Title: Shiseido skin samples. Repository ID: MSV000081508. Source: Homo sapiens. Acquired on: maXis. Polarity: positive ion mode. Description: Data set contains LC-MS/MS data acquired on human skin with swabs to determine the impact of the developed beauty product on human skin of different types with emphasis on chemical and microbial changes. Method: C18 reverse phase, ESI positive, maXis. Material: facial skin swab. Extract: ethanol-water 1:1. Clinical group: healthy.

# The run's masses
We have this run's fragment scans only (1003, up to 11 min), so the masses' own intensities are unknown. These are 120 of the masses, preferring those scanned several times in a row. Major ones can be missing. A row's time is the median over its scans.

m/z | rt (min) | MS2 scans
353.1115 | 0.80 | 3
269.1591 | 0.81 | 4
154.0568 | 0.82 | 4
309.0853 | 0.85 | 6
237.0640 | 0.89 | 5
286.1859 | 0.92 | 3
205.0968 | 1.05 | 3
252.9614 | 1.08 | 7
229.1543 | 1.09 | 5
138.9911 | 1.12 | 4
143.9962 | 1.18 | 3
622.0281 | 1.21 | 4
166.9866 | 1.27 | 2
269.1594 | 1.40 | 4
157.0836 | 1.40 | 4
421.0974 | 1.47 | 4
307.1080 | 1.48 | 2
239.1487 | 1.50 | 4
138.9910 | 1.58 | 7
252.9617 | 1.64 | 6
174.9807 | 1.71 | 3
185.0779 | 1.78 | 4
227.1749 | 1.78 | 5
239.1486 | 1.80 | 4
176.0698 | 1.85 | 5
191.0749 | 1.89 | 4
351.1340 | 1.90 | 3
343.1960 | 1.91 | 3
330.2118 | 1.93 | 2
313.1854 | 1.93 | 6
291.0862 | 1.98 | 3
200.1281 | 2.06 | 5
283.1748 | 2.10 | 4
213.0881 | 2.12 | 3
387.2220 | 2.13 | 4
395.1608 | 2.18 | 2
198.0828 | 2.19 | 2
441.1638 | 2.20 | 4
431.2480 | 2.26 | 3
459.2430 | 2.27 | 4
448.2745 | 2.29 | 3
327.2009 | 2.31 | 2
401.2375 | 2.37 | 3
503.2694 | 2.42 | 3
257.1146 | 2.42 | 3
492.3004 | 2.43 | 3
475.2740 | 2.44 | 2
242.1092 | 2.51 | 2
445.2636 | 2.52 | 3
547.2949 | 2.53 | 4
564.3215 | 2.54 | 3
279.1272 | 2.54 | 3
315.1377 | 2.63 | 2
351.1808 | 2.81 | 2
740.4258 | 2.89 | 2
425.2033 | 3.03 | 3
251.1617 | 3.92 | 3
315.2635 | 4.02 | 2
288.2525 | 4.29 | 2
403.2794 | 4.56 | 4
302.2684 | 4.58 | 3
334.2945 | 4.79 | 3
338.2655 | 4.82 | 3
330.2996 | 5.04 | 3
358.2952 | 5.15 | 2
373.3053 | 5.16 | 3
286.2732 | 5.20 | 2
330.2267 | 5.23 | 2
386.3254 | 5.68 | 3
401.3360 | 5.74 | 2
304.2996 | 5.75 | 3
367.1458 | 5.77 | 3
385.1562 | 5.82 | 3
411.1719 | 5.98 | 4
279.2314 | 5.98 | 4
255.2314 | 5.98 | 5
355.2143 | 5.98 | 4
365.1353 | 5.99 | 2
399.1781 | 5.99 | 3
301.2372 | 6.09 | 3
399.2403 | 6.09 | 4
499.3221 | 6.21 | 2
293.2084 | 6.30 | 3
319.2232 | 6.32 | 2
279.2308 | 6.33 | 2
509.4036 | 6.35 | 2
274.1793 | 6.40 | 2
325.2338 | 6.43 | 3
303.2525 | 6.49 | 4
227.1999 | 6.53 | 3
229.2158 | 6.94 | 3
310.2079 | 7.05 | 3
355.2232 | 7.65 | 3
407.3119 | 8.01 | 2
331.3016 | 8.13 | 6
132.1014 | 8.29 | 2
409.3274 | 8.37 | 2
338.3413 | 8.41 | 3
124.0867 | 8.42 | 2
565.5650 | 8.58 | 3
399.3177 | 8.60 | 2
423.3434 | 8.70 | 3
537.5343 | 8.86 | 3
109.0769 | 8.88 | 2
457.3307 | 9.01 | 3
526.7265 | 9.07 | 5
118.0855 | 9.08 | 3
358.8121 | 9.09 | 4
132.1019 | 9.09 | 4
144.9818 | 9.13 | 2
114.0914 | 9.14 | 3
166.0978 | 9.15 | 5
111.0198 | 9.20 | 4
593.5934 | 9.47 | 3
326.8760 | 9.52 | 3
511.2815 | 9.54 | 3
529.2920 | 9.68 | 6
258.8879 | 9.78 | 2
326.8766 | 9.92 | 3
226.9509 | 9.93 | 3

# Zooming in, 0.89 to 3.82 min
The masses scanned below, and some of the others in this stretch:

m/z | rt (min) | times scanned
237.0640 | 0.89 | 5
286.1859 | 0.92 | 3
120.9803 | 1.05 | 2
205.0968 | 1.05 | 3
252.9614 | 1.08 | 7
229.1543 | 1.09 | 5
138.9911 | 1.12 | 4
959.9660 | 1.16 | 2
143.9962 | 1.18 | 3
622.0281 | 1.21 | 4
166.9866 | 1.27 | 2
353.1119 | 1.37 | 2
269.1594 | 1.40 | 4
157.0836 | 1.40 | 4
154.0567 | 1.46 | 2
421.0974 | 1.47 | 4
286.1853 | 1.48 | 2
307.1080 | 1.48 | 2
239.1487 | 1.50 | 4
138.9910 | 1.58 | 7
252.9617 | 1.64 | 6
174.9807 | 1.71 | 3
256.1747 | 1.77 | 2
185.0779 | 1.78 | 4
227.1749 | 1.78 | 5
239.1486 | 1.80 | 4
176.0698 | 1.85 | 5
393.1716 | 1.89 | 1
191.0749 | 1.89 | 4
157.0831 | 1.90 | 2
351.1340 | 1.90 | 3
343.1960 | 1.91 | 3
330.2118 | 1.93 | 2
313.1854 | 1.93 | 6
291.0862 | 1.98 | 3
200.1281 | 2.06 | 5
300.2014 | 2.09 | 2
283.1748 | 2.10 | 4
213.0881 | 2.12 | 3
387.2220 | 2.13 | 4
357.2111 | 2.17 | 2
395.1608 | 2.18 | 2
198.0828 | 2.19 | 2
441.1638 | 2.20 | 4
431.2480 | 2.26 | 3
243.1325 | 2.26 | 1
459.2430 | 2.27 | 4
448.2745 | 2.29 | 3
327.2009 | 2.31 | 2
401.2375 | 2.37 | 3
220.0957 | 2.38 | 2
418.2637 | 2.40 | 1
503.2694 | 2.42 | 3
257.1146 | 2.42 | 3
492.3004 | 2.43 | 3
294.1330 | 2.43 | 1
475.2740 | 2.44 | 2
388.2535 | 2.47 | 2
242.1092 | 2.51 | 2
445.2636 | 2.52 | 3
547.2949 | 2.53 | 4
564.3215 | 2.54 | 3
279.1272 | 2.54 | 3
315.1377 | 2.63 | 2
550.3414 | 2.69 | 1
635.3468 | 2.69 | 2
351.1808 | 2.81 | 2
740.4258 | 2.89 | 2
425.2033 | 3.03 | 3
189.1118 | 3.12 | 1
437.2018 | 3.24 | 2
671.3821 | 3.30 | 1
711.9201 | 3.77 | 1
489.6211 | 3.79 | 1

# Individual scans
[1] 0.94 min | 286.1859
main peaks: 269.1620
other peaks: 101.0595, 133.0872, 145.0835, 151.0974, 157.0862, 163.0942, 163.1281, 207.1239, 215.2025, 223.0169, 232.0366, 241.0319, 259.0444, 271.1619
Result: Ion C11H28NO7+, likely [M+NH4]+ of C11H24O7; structure open. (p = 0.94).
Peaks: 269.1620 = C11H25O7+ (loss of NH3); 207.1239 = C9H19O5+; 151.0974 = C6H15O4+; 133.0872 = C6H13O3+; 101.0595 = C5H9O2+
Candidates for C11H24O7 [M+NH4]+, with the chance of each: 1,3-bis[2-(2-hydroxyethoxy)ethoxy]propan-2-ol, OCCOCCOCC(O)COCCOCCO, p=0.27; OCCOCC(CO)(COCCO)COCCO, p=0.10; COCC(O)COCC(O)COCC(O)COC, p=0.05; COCC(CO)(CO)COCC(CO)(CO)CO, p=0.04; OCCOCCOCCOCC(CO)(CO)CO, p=0.04; other, p=0.50

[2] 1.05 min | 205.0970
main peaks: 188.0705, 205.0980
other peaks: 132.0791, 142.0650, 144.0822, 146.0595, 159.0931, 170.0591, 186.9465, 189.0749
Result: Level 2: Tryptophan | C11H12N2O2 | [M+H]+ | NC(Cc1c[nH]c2ccccc12)C(=O)O The spectrum does not separate it from O=C(O)CNCc1c[nH]c2ccccc12.
Peaks: 205.0980 = C11H13N2O2+ (precursor); 188.0705 = C11H10NO2+ (loss of NH3); 170.0591 = C11H8NO+ (loss of H2O + NH3); 159.0931 = C10H11N2+ (loss of CH2O2); 146.0595 = C9H8NO+ (loss of C2H5NO); 144.0822 = C10H10N+ (loss of CH3NO2); 132.0791 = C9H10N+ (loss of C2H3NO2)

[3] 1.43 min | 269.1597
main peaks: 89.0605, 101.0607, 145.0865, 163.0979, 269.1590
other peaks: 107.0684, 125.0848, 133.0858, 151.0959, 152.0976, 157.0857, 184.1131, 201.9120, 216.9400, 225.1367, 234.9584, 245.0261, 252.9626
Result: Ion C11H25O7+, likely [M+H]+ of C11H24O7; structure open. (p = 0.92). Class: Glycerolipids.
Peaks: 269.1590 = C11H25O7+ (precursor); 163.0979 = C7H15O4+; 157.0857 = C8H13O3+; 151.0959 = C6H15O4+; 145.0865 = C7H13O3+; 133.0858 = C6H13O3+; 101.0607 = C5H9O2+; 89.0605 = C4H9O2+
Candidates for C11H24O7 [M+H]+, with the chance of each: 1,3-bis[2-(2-hydroxyethoxy)ethoxy]propan-2-ol, OCCOCCOCC(O)COCCOCCO, p=0.15; OCCOCCOCCOCC(O)COCCO (in silico), p=0.08; OCCOCCOCCOCCOCC(O)CO, p=0.08; 2-[2-[1,3-bis(2-hydroxyethoxy)propan-2-yloxy]ethoxy]ethanol, OCCOCCOC(COCCO)COCCO, p=0.04; other, p=0.65

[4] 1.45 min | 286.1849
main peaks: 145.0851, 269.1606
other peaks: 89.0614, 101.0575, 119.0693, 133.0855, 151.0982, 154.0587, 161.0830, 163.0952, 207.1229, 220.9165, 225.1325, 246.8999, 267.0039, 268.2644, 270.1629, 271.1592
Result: Elutes with scan 3, and together they fit one molecule, C11H24O7, as [M+H]+ there and [M+NH4]+ here. The ion is then C11H28NO7+.
Peaks: 269.1606 = C11H25O7+ (loss of NH3); 207.1229 = C9H19O5+; 145.0851 = C7H13O3+; 133.0855 = C6H13O3+; 119.0693 = C5H11O3+; 89.0614 = C4H9O2+
Candidates for C11H24O7 [M+NH4]+, with the chance of each: 1,3-bis[2-(2-hydroxyethoxy)ethoxy]propan-2-ol, OCCOCCOCC(O)COCCOCCO, p=0.27; OCCOCC(CO)(COCCO)COCCO, p=0.10; COCC(O)COCC(O)COCC(O)COC, p=0.05; COCC(CO)(CO)COCC(CO)(CO)CO, p=0.04; OCCOCCOCCOCC(CO)(CO)CO, p=0.04; other, p=0.50

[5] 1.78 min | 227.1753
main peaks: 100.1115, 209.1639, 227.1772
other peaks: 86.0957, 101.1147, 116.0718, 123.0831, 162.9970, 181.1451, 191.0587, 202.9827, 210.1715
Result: The ion is C12H23N2O2+. (p = 0.98).
Peaks: 227.1772 = C12H23N2O2+ (precursor); 209.1639 = C12H21N2O+ (loss of H2O); 116.0718 = C5H10NO2+; 100.1115 = C6H14N+; 86.0957 = C5H12N+

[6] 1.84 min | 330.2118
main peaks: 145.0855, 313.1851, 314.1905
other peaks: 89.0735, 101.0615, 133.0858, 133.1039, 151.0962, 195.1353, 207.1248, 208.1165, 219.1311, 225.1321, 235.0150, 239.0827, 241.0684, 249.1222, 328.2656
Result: The ion is C13H32NO8+. This ion alone may not settle the call. (p = 0.93).
Peaks: 313.1851 = C13H29O8+ (loss of NH3); 151.0962 = C6H15O4+; 145.0855 = C7H13O3+; 101.0615 = C5H9O2+

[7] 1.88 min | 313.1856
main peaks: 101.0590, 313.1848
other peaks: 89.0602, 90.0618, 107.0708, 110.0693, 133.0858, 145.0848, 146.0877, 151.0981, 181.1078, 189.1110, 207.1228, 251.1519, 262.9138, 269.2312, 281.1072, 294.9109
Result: Ion C13H29O8+, likely [M+H]+ of C13H28O8; structure open. (p = 0.92).
Peaks: 313.1848 = C13H29O8+ (precursor); 251.1519 = C11H23O6+ (loss of C2H6O2); 207.1228 = C9H19O5+; 181.1078 = C7H17O5+; 151.0981 = C6H15O4+; 145.0848 = C7H13O3+; 133.0858 = C6H13O3+; 107.0708 = C4H11O3+; 101.0590 = C5H9O2+; 89.0602 = C4H9O2+
Candidates for C13H28O8 [M+H]+, with the chance of each: OCCOCCOCCOCC(O)COCCOCCO (in silico), p=0.10; pentaerythritol ethoxylate (3/4 EO/OH), OCCOCC(COCCO)(COCCO)COCCO, p=0.06; OCCOCCOCCOCCOCC(O)COCCO (in silico), p=0.03; other, p=0.81

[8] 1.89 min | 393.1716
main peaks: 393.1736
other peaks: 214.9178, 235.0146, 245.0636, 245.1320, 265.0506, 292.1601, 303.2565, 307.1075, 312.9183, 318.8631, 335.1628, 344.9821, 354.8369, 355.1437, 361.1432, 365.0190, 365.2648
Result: Precursor loses CH4O to 361.1432.

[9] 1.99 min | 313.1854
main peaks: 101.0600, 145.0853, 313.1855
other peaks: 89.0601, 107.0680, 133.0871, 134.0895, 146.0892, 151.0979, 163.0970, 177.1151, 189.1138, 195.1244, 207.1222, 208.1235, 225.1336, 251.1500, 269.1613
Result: Ion C13H29O8+, likely [M+H]+ of C13H28O8; structure open. (p = 0.99).
Peaks: 313.1855 = C13H29O8+ (precursor); 269.1613 = C11H25O7+ (loss of C2H4O); 251.1500 = C11H23O6+ (loss of C2H6O2); 225.1336 = C9H21O6+ (loss of C4H8O2); 207.1222 = C9H19O5+; 195.1244 = C8H19O5+; 163.0970 = C7H15O4+; 151.0979 = C6H15O4+; 145.0853 = C7H13O3+; 133.0871 = C6H13O3+; 101.0600 = C5H9O2+; 89.0601 = C4H9O2+
Candidates for C13H28O8 [M+H]+, with the chance of each: OCCOCCOCCOCC(O)COCCOCCO (in silico), p=0.10; pentaerythritol ethoxylate (3/4 EO/OH), OCCOCC(COCCO)(COCCO)COCCO, p=0.06; OCCOCCOCCOCCOCC(O)COCCO (in silico), p=0.03; other, p=0.81

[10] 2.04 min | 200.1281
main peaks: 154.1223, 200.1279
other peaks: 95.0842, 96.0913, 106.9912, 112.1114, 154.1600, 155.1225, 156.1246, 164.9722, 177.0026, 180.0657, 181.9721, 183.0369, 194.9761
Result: Ion C10H18NO3+, likely [M+H]+ of C10H17NO3; structure open. (p = 0.98).
Peaks: 200.1279 = C10H18NO3+ (precursor); 154.1223 = C9H16NO+ (loss of CH2O2); 112.1114 = C7H14N+ (loss of C3H4O3); 95.0842 = C7H11+
Candidates for C10H17NO3 [M+H]+, with the chance of each: 4-(acetamidomethyl)cyclohexane-1-carboxylic acid, CC(=O)NCC1CCC(C(=O)O)CC1, p=0.27; 1-acetamido-4-methylcyclohexane-1-carboxylic acid, CC(=O)NC1(C(=O)O)CCC(C)CC1, p=0.07; 2-acetamido-2-cyclohexylacetic acid, CC(=O)NC(C(=O)O)C1CCCCC1, p=0.06; other, p=0.60

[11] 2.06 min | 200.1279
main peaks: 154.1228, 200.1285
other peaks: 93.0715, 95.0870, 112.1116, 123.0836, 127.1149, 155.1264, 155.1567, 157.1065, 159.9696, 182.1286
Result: Ion C10H18NO3+, likely [M+H]+ of C10H17NO3; structure open. (p = 0.98). Class: Carboxylic acids and derivatives.
Peaks: 200.1285 = C10H18NO3+ (precursor); 154.1228 = C9H16NO+ (loss of CH2O2); 112.1116 = C7H14N+ (loss of C3H4O3); 95.0870 = C7H11+
Candidates for C10H17NO3 [M+H]+, with the chance of each: 4-(acetamidomethyl)cyclohexane-1-carboxylic acid, CC(=O)NCC1CCC(C(=O)O)CC1, p=0.27; 1-acetamido-4-methylcyclohexane-1-carboxylic acid, CC(=O)NC1(C(=O)O)CCC(C)CC1, p=0.07; 2-acetamido-2-cyclohexylacetic acid, CC(=O)NC(C(=O)O)C1CCCCC1, p=0.06; other, p=0.60

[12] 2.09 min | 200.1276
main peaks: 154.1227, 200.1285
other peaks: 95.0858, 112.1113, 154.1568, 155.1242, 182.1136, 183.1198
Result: Ion C10H18NO3+, likely [M+H]+ of C10H17NO3; structure open. (p = 0.98).
Peaks: 200.1285 = C10H18NO3+ (precursor); 154.1227 = C9H16NO+ (loss of CH2O2); 112.1113 = C7H14N+ (loss of C3H4O3); 95.0858 = C7H11+
Candidates for C10H17NO3 [M+H]+, with the chance of each: 4-(acetamidomethyl)cyclohexane-1-carboxylic acid, CC(=O)NCC1CCC(C(=O)O)CC1, p=0.27; 1-acetamido-4-methylcyclohexane-1-carboxylic acid, CC(=O)NC1(C(=O)O)CCC(C)CC1, p=0.07; 2-acetamido-2-cyclohexylacetic acid, CC(=O)NC(C(=O)O)C1CCCCC1, p=0.06; other, p=0.60

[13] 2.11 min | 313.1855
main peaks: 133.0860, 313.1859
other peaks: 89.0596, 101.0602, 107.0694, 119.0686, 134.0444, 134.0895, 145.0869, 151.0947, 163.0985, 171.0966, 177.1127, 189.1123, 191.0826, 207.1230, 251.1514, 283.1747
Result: Ion C13H29O8+, likely [M+H]+ of C13H28O8; structure open. (p = 0.96). Class: Glycerolipids.
Peaks: 313.1859 = C13H29O8+ (precursor); 283.1747 = C12H27O7+ (loss of CH2O); 251.1514 = C11H23O6+ (loss of C2H6O2); 207.1230 = C9H19O5+; 177.1127 = C8H17O4+; 163.0985 = C7H15O4+; 145.0869 = C7H13O3+; 133.0860 = C6H13O3+; 119.0686 = C5H11O3+; 107.0694 = C4H11O3+; 101.0602 = C5H9O2+; 89.0596 = C4H9O2+
Candidates for C13H28O8 [M+H]+, with the chance of each: OCCOCCOCCOCC(O)COCCOCCO (in silico), p=0.10; pentaerythritol ethoxylate (3/4 EO/OH), OCCOCC(COCCO)(COCCO)COCCO, p=0.06; OCCOCCOCCOCCOCC(O)COCCO (in silico), p=0.03; other, p=0.81

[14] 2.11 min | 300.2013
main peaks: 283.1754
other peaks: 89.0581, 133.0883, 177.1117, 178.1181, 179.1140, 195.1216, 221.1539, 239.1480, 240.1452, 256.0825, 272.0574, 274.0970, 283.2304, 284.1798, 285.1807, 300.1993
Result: Hexaethylene glycol, OCCOCCOCCOCCOCCOCCO; C12H26O7, [M+NH4]+. No standard was run. (p = 0.96). Class: Organooxygen compounds.
Peaks: 300.1993 = C12H30NO7+ (precursor); 283.1754 = C12H27O7+ (loss of NH3); 89.0581 = C4H9O2+
Candidates for C12H26O7 [M+NH4]+, with the chance of each: Hexaethylene glycol, OCCOCCOCCOCCOCCOCCO, p=0.96; other, p=0.04

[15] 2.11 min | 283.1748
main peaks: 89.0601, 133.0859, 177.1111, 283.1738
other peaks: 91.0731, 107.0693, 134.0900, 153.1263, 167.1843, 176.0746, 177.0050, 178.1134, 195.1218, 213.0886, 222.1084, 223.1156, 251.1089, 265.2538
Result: Elutes with scan 14, and together they fit one molecule, C12H26O7, as [M+NH4]+ there and [M+H]+ here. Hexaethylene glycol, OCCOCCOCCOCCOCCOCCO; C12H26O7, [M+H]+. No standard was run. (p = 0.91).
Peaks: 283.1738 = C12H27O7+ (precursor); 223.1156 = C9H19O6+ (loss of C3H8O); 195.1218 = C8H19O5+ (loss of C4H8O2); 177.1111 = C8H17O4+; 153.1263 = C10H17O+; 133.0859 = C6H13O3+; 107.0693 = C4H11O3+; 89.0601 = C4H9O2+
Candidates for C12H26O7 [M+H]+, with the chance of each: Hexaethylene glycol, OCCOCCOCCOCCOCCOCCO, p=0.91; other, p=0.09

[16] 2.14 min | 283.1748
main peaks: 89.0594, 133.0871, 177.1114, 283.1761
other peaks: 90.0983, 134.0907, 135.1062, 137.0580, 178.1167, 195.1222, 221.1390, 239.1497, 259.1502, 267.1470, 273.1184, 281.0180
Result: Elutes with scan 14, and the two masses fit one molecule, C12H26O7, as [M+NH4]+ there and [M+H]+ here. C12H26O7, [M+H]+: Hexaethylene glycol or an isomer (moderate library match). C(CO)OCCOCCOCCOCCOCCO.
Peaks: 283.1761 = C12H27O7+ (precursor); 239.1497 = C10H23O6+ (loss of C2H4O); 195.1222 = C8H19O5+ (loss of C4H8O2); 177.1114 = C8H17O4+; 133.0871 = C6H13O3+; 89.0594 = C4H9O2+

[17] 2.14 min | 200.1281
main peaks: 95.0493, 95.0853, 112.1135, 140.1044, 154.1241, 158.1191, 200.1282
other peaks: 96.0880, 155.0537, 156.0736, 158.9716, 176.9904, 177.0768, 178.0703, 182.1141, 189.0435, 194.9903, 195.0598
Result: Ion C10H18NO3+, likely [M+H]+ of C10H17NO3; structure open. (p = 0.98).
Peaks: 200.1282 = C10H18NO3+ (precursor); 158.1191 = C8H16NO2+ (loss of C2H2O); 154.1241 = C9H16NO+ (loss of CH2O2); 112.1135 = C7H14N+ (loss of C3H4O3); 95.0853 = C7H11+; 95.0493 = C6H7O+
Candidates for C10H17NO3 [M+H]+, with the chance of each: 1-acetamido-4-methylcyclohexane-1-carboxylic acid, CC(=O)NC1(C(=O)O)CCC(C)CC1, p=0.16; other, p=0.84

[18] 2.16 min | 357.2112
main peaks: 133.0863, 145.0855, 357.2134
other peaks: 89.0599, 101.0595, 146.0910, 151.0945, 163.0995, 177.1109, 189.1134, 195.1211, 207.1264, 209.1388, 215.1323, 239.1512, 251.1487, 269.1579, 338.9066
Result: Ion C15H33O9+, likely [M+H]+ of C15H32O9; structure open. (p = 0.96).
Peaks: 357.2134 = C15H33O9+ (precursor); 269.1579 = C11H25O7+ (loss of C4H8O2); 251.1487 = C11H23O6+; 239.1512 = C10H23O6+; 209.1388 = C9H21O5+; 195.1211 = C8H19O5+; 189.1134 = C9H17O4+; 177.1109 = C8H17O4+; 145.0855 = C7H13O3+; 133.0863 = C6H13O3+; 101.0595 = C5H9O2+; 89.0599 = C4H9O2+
Candidates for C15H32O9 [M+H]+, with the chance of each: 1,3-bis[2-[2-(2-hydroxyethoxy)ethoxy]ethoxy]propan-2-ol, OCCOCCOCCOCC(O)COCCOCCOCCO, p=0.08; OCCOCCOCC(COCCOCCO)OCCOCCO, p=0.08; OCCOCCOCCOCCOCCOCCOCC(O)CO, p=0.04; other, p=0.80

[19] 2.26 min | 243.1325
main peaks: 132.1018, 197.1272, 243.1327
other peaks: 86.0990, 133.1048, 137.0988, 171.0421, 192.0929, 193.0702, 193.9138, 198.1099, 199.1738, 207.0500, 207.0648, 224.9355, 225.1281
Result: Ion C11H19N2O4+, likely [M+H]+ of C11H18N2O4; structure open. (p = 0.93).
Peaks: 243.1327 = C11H19N2O4+ (precursor); 197.1272 = C10H17N2O2+ (loss of CH2O2); 171.0421 = C6H7N2O4+ (loss of C5H12); 132.1018 = C6H14NO2+
Candidates for C11H18N2O4 [M+H]+, with the chance of each: Pyroglutamylleucine, CC(C)CC(NC(=O)C1CCC(=O)N1)C(=O)O, p=0.34; PyroglutamylIsoleucine, CCC(C)C(NC(=O)C1CCC(=O)N1)C(=O)O, p=0.26; 2-[(5-oxopyrrolidine-2-carbonyl)amino]hexanoic acid, CCCCC(NC(=O)C1CCC(=O)N1)C(=O)O, p=0.06; other, p=0.34

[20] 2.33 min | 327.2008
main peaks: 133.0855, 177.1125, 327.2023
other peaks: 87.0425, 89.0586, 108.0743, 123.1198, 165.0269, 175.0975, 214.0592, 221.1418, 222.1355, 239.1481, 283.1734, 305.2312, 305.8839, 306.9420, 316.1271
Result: The ion is C14H31O8+. (p = 1.00).
Peaks: 327.2023 = C14H31O8+ (precursor); 283.1734 = C12H27O7+ (loss of C2H4O); 239.1481 = C10H23O6+ (loss of C4H8O2); 177.1125 = C8H17O4+; 175.0975 = C8H15O4+; 133.0855 = C6H13O3+; 89.0586 = C4H9O2+; 87.0425 = C4H7O2+

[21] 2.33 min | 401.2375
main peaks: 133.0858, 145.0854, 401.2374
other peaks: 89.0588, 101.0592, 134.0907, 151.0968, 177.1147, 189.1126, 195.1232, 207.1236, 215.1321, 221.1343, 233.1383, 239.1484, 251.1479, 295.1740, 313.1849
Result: Ion C17H37O10+, likely [M+H]+ of C17H36O10; structure open. (p = 0.97).
Peaks: 401.2374 = C17H37O10+ (precursor); 313.1849 = C13H29O8+ (loss of C4H8O2); 295.1740 = C13H27O7+; 251.1479 = C11H23O6+; 239.1484 = C10H23O6+; 207.1236 = C9H19O5+; 195.1232 = C8H19O5+; 189.1126 = C9H17O4+; 151.0968 = C6H15O4+; 145.0854 = C7H13O3+; 133.0858 = C6H13O3+; 101.0592 = C5H9O2+; 89.0588 = C4H9O2+

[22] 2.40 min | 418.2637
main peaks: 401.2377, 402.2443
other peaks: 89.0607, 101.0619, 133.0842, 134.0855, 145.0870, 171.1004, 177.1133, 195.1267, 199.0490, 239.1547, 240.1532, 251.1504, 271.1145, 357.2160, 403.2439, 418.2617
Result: Appears at about the same time as scan 21, and the two masses fit one molecule, C17H36O10, as [M+H]+ there and [M+NH4]+ here. So this ion is probably C17H40NO10+.
Peaks: 418.2617 = C17H40NO10+ (precursor); 401.2377 = C17H37O10+ (loss of NH3); 177.1133 = C8H17O4+; 133.0842 = C6H13O3+; 89.0607 = C4H9O2+

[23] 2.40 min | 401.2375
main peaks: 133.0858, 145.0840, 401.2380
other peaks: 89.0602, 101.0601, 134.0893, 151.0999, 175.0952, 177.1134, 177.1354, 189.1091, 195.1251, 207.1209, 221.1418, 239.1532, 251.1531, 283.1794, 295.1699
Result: Ion C17H37O10+, likely [M+H]+ of C17H36O10; structure open. (p = 0.95).
Peaks: 401.2380 = C17H37O10+ (precursor); 207.1209 = C9H19O5+; 195.1251 = C8H19O5+; 177.1134 = C8H17O4+; 175.0952 = C8H15O4+; 133.0858 = C6H13O3+; 101.0601 = C5H9O2+; 89.0602 = C4H9O2+

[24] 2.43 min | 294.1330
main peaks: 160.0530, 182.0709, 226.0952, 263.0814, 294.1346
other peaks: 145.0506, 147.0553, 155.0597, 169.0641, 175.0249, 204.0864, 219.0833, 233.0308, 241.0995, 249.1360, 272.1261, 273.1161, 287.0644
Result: Formula candidates: C15H20NO5+, score 0.51. If C15H20NO5+: assigned product ions: 204.0864 C8H14NO5+, 169.0641 C12H9O+, 145.0506 C6H9O4+.

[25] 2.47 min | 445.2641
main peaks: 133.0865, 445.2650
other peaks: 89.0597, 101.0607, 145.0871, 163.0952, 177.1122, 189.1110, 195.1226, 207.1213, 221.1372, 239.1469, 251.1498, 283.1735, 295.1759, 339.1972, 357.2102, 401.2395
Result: The ion is C19H41O11+. (p = 0.99).
Peaks: 445.2650 = C19H41O11+ (precursor); 401.2395 = C17H37O10+ (loss of C2H4O); 357.2102 = C15H33O9+ (loss of C4H8O2); 295.1759 = C13H27O7+; 283.1735 = C12H27O7+; 251.1498 = C11H23O6+; 239.1469 = C10H23O6+; 221.1372 = C10H21O5+; 207.1213 = C9H19O5+; 195.1226 = C8H19O5+; 189.1110 = C9H17O4+; 177.1122 = C8H17O4+; 163.0952 = C7H15O4+; 145.0871 = C7H13O3+; 133.0865 = C6H13O3+; 101.0607 = C5H9O2+; 89.0597 = C4H9O2+

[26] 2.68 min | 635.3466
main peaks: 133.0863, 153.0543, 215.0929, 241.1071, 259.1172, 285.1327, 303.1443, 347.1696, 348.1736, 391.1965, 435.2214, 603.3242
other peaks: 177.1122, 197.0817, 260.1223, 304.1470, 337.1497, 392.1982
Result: Precursor loses CH4O to 603.3242.

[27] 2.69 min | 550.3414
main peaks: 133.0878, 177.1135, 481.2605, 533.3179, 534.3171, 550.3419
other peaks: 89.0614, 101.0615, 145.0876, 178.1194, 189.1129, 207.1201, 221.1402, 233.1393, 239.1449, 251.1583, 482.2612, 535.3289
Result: The ion is C23H52NO13+. (p = 0.95).
Peaks: 550.3419 = C23H52NO13+ (precursor); 534.3171 = C22H48NO13+ (loss of CH4); 533.3179 = C23H49O13+ (loss of NH3); 239.1449 = C17H19O+; 221.1402 = C10H21O5+; 189.1129 = C9H17O4+; 177.1135 = C8H17O4+; 145.0876 = C7H13O3+; 133.0878 = C6H13O3+; 101.0615 = C5H9O2+; 89.0614 = C4H9O2+

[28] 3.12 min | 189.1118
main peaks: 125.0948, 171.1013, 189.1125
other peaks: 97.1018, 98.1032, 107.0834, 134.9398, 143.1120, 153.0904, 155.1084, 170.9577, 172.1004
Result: [M+H]+ of C9H16O4. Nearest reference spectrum Azelaic acid, O=C(O)CCCCCCCC(=O)O; the fit is partial, so an isomer is as likely.
Peaks: 189.1125 = C9H17O4+ (precursor); 171.1013 = C9H15O3+ (loss of H2O); 153.0904 = C9H13O2+ (loss of 2 H2O); 125.0948 = C8H13O+ (loss of CH2O2 + H2O); 97.1018 = C7H13+ (loss of C2H4O4)

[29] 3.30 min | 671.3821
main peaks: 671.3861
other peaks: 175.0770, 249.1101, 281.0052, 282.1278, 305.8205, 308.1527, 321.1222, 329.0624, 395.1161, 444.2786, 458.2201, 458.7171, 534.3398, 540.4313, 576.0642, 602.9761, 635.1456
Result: Tentative composition C29H60NaO15+. This ion alone may not settle the call.

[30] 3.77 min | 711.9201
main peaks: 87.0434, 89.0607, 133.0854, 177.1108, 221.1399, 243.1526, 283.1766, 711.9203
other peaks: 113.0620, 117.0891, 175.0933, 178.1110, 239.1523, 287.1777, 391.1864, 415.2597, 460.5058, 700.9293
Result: Low-mass fragments fit 89.0607 C4H9O2+, 87.0434 C4H7O2+. Commonly read as 89.0607 (polyethylene glycol unit), though other structures fit.

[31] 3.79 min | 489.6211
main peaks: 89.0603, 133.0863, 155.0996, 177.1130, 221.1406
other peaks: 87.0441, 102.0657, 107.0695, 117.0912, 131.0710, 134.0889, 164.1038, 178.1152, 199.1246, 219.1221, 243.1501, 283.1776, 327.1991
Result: Low-mass fragments fit 107.0695 C4H11O3+, 89.0603 C4H9O2+, 87.0441 C4H7O2+. Commonly read as 89.0603 (polyethylene glycol unit), though other structures fit.

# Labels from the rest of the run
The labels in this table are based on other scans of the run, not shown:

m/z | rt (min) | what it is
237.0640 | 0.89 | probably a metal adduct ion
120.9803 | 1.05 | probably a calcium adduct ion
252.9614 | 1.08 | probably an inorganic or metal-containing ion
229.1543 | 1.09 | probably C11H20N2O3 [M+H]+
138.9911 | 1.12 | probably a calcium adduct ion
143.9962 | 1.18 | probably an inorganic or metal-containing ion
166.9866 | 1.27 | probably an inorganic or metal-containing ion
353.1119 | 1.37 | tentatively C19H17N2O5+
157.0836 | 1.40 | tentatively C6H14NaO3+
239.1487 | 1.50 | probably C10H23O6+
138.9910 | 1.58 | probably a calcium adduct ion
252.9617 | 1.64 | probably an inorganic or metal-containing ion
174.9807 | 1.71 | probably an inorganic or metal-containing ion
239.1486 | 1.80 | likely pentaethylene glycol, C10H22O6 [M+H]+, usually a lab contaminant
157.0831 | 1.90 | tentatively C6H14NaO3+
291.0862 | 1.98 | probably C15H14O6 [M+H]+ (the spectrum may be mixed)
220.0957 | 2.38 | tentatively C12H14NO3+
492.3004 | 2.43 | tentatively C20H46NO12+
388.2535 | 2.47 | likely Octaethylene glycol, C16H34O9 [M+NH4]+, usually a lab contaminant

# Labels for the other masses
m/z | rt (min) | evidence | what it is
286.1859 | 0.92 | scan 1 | probably C11H24O7 [M+NH4]+
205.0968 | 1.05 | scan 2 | putatively Tryptophan or an isomer, C11H12N2O2 [M+H]+
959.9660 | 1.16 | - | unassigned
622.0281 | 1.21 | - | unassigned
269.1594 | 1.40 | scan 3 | probably C11H24O7 [M+H]+
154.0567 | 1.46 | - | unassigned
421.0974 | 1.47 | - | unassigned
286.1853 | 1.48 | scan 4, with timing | probably [M+NH4]+ of the molecule that gives 269.1594 (C11H24O7)
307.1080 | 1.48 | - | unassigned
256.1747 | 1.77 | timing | probably [M+NH4]+ of the molecule that gives 239.1486 (likely pentaethylene glycol), usually a lab contaminant
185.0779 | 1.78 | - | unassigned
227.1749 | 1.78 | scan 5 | C12H23N2O2+
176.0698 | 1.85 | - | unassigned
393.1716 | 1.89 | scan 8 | unassigned
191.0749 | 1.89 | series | likely a PEG-type polymer or detergent, one of a series with steps of C2H4O
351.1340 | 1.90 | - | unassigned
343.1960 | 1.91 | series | likely a PEG-type polymer or detergent, one of a series with steps of C2H4O
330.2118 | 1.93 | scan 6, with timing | probably [M+NH4]+ of the molecule that gives 313.1854 (C13H28O8)
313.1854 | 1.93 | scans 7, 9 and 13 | probably C13H28O8 [M+H]+
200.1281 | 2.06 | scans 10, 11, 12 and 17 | probably C10H17NO3 [M+H]+
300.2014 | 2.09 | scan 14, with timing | probably [M+NH4]+ of the molecule that gives 283.1748 (Hexaethylene glycol), usually a lab contaminant
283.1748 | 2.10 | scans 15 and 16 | Hexaethylene glycol, C12H26O7 [M+H]+, usually a lab contaminant
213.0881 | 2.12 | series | likely a PEG-type polymer or detergent, one of a series with steps of C2H4O
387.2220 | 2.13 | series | likely a PEG-type polymer or detergent, one of a series with steps of C2H4O
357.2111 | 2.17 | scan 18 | probably C15H32O9 [M+H]+
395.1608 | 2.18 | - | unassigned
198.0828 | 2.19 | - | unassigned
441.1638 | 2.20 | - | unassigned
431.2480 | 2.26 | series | likely a PEG-type polymer or detergent, one of a series with steps of C2H4O
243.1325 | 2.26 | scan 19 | probably C11H18N2O4 [M+H]+
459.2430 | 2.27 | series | likely a PEG-type polymer or detergent, one of a series with steps of C2H4O
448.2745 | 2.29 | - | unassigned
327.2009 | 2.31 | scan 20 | C14H31O8+, in a PEG-type series, so probably a contaminant
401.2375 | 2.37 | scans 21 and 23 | probably C17H36O10 [M+H]+
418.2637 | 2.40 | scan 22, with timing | probably [M+NH4]+ of the molecule that gives 401.2375 (C17H36O10)
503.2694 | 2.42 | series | likely a PEG-type polymer or detergent, one of a series with steps of C2H4O
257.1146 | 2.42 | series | likely a PEG-type polymer or detergent, one of a series with steps of C2H4O
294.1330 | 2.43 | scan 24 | unassigned
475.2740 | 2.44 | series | likely a PEG-type polymer or detergent, one of a series with steps of C2H4O
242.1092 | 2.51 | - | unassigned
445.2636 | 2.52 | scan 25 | C19H41O11+
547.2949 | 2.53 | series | likely a PEG-type polymer or detergent, one of a series with steps of C2H4O
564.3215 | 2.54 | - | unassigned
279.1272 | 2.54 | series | likely a PEG-type polymer or detergent, one of a series with steps of C2H4O
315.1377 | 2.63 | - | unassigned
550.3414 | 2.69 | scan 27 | C23H52NO13+
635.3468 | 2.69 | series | likely a PEG-type polymer or detergent, one of a series with steps of C2H4O
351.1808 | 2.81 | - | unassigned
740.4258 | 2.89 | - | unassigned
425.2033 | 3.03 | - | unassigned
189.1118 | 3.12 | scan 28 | tentatively Azelaic acid or an isomer, C9H16O4 [M+H]+
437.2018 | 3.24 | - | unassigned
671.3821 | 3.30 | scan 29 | tentatively C29H60NaO15+
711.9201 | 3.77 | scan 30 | unassigned
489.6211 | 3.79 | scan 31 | unassigned

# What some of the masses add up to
- At 1.40 min, 2 masses probably come from one molecule, C11H24O7: 269.1594 [M+H]+ and 286.1853 [M+NH4]+.
- At 1.80 min, 2 masses probably come from one molecule, likely pentaethylene glycol (C10H22O6), usually a lab contaminant: 239.1486 [M+H]+ and 256.1747 [M+NH4]+.
- At 1.93 min, 2 masses probably come from one molecule, C13H28O8: 313.1854 [M+H]+ and 330.2118 [M+NH4]+.
- At 2.10 min, 2 masses probably come from one molecule, Hexaethylene glycol (C12H26O7), usually a lab contaminant: 283.1748 [M+H]+ and 300.2014 [M+NH4]+.
- At 2.37 min, 2 masses probably come from one molecule, C17H36O10: 401.2375 [M+H]+ and 418.2637 [M+NH4]+.